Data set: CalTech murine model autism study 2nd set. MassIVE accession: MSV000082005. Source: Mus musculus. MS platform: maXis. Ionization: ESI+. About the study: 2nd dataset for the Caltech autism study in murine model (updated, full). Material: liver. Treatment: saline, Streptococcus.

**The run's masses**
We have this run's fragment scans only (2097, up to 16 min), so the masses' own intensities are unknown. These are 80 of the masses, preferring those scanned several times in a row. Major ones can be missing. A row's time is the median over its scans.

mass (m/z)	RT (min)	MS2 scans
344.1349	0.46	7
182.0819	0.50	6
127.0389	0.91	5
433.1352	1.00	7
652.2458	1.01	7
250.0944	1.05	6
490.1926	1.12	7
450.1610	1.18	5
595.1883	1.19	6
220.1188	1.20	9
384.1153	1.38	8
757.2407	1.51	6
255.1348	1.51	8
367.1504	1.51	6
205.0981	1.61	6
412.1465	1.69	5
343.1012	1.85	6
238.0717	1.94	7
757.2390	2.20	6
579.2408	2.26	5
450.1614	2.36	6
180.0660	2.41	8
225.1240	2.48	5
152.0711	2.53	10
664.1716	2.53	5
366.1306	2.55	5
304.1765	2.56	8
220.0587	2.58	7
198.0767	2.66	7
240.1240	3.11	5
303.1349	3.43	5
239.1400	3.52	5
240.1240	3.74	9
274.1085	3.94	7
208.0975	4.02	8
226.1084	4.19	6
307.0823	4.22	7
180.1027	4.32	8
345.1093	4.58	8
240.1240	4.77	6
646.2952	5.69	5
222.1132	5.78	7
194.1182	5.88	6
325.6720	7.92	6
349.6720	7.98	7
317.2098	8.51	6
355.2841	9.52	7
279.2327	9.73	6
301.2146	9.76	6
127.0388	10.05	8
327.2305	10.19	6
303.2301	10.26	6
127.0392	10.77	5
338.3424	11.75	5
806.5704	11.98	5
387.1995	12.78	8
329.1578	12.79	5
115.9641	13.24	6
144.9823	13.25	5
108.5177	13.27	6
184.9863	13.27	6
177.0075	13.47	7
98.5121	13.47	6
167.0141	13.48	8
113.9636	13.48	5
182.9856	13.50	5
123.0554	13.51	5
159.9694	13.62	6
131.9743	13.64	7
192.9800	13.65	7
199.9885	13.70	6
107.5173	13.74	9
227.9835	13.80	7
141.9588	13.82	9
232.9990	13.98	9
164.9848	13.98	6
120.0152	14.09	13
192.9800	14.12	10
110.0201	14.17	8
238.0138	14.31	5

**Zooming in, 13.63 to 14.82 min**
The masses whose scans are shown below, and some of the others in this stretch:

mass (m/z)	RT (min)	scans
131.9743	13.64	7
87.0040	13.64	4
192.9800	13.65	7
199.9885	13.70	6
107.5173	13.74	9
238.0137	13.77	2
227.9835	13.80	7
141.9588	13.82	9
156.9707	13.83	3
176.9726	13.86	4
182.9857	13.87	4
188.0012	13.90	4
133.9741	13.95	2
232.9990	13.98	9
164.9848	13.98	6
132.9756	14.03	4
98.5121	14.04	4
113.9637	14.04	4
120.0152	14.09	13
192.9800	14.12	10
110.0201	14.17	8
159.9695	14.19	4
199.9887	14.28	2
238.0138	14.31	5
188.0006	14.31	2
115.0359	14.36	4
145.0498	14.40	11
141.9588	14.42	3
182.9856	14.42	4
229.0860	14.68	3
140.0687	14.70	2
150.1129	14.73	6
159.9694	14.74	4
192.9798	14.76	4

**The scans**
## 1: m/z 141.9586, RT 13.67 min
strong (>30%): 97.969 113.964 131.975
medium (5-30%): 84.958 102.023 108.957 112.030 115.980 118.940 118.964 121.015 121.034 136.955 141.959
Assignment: Likely inorganic or metal-containing ion. Confidence 0.80.

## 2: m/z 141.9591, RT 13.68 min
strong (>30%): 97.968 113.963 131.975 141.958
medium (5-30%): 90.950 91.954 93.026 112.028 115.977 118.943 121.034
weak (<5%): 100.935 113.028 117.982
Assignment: Likely inorganic or metal-containing ion. Confidence 0.80.

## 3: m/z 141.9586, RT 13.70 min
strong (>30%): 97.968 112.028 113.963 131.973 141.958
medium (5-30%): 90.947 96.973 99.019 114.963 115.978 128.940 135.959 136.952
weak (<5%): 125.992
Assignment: Likely inorganic or metal-containing ion. Confidence 0.80.

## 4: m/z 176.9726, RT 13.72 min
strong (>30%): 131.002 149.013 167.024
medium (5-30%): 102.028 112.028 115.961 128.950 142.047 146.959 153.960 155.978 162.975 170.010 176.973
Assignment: Best ion formula, uncertain: CH7O6P2+. A better scan would help confirm this. Much of the strong signal is not assigned to this ion.

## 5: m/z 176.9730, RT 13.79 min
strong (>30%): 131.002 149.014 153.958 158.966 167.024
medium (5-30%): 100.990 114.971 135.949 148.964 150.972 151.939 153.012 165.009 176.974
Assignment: Best ion formula, uncertain: CH7O6P2+. A better scan would help confirm this. Much of the strong signal is not assigned to this ion.

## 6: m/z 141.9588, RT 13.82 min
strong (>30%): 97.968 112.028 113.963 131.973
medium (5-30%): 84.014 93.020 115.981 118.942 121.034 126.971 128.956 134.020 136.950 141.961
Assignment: Likely inorganic or metal-containing ion. Confidence 0.80.

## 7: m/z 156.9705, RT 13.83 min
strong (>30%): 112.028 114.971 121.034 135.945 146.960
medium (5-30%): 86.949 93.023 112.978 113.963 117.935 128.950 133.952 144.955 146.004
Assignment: Likely inorganic or metal-containing ion. Confidence 0.80.

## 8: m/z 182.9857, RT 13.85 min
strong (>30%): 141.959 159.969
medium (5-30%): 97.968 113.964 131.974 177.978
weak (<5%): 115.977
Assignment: Likely inorganic or metal-containing ion. Confidence 0.80.

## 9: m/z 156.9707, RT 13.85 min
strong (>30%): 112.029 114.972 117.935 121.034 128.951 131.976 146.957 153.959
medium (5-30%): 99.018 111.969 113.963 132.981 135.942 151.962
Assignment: Likely inorganic or metal-containing ion. A better scan would help confirm this. Confidence 0.78.

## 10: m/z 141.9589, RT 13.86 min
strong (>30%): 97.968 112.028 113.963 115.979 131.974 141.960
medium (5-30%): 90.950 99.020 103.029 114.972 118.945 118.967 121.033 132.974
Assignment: Likely inorganic or metal-containing ion. Confidence 0.80.

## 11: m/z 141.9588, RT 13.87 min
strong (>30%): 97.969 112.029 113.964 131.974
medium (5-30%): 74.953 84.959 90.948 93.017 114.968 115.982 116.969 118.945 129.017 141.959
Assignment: Likely inorganic or metal-containing ion. Confidence 0.80.

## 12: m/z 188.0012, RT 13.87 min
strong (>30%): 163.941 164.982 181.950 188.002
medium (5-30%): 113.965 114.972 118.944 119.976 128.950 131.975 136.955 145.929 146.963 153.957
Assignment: Likely inorganic or metal-containing ion. Confidence 0.80.

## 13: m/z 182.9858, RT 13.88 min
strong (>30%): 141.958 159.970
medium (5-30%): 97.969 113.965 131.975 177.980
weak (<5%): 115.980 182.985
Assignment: Likely inorganic or metal-containing ion. Confidence 0.80.

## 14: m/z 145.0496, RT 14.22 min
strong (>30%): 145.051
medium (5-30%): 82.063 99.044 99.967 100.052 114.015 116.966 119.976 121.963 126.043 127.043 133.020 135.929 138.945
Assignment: Best ion formula, uncertain: C6H9O4+.

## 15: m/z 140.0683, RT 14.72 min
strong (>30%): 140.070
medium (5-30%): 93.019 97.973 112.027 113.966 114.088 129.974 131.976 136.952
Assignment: Best ion formula, uncertain: C5H11NNaO2+. Another ion of the same compound would help confirm this.

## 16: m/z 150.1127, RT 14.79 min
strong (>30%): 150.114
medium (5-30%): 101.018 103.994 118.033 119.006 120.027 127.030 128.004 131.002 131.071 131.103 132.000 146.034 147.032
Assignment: Best ion formula, uncertain: C6H16NO3+.

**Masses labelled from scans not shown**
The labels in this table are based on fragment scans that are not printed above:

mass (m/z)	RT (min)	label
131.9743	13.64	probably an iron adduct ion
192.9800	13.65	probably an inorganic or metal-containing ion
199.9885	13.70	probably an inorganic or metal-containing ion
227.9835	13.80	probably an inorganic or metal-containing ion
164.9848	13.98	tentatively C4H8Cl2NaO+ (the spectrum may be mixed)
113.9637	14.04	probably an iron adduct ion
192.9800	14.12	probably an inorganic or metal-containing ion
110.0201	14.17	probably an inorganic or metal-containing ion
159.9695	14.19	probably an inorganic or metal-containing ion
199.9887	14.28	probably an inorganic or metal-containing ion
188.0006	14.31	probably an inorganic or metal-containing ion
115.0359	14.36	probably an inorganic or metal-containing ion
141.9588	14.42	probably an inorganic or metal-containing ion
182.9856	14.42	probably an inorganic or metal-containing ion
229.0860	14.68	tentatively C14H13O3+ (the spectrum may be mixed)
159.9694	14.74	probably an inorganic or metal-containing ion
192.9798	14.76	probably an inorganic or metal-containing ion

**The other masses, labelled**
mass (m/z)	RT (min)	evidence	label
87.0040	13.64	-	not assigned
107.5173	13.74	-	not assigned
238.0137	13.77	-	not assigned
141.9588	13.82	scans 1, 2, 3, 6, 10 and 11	probably an inorganic or metal-containing ion
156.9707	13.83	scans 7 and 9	probably an inorganic or metal-containing ion
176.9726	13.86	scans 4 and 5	tentatively CH7O6P2+ (the spectrum may be mixed)
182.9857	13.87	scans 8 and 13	probably an inorganic or metal-containing ion
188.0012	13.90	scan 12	probably an inorganic or metal-containing ion
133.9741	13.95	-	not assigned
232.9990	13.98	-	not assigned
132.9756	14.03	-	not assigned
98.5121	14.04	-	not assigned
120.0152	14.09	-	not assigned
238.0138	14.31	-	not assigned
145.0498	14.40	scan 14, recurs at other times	tentatively C6H9O4+ (perhaps background, or a peak's tail)
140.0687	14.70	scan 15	tentatively C5H11NNaO2+
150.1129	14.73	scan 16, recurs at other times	tentatively C6H16NO3+ (perhaps background, or a peak's tail)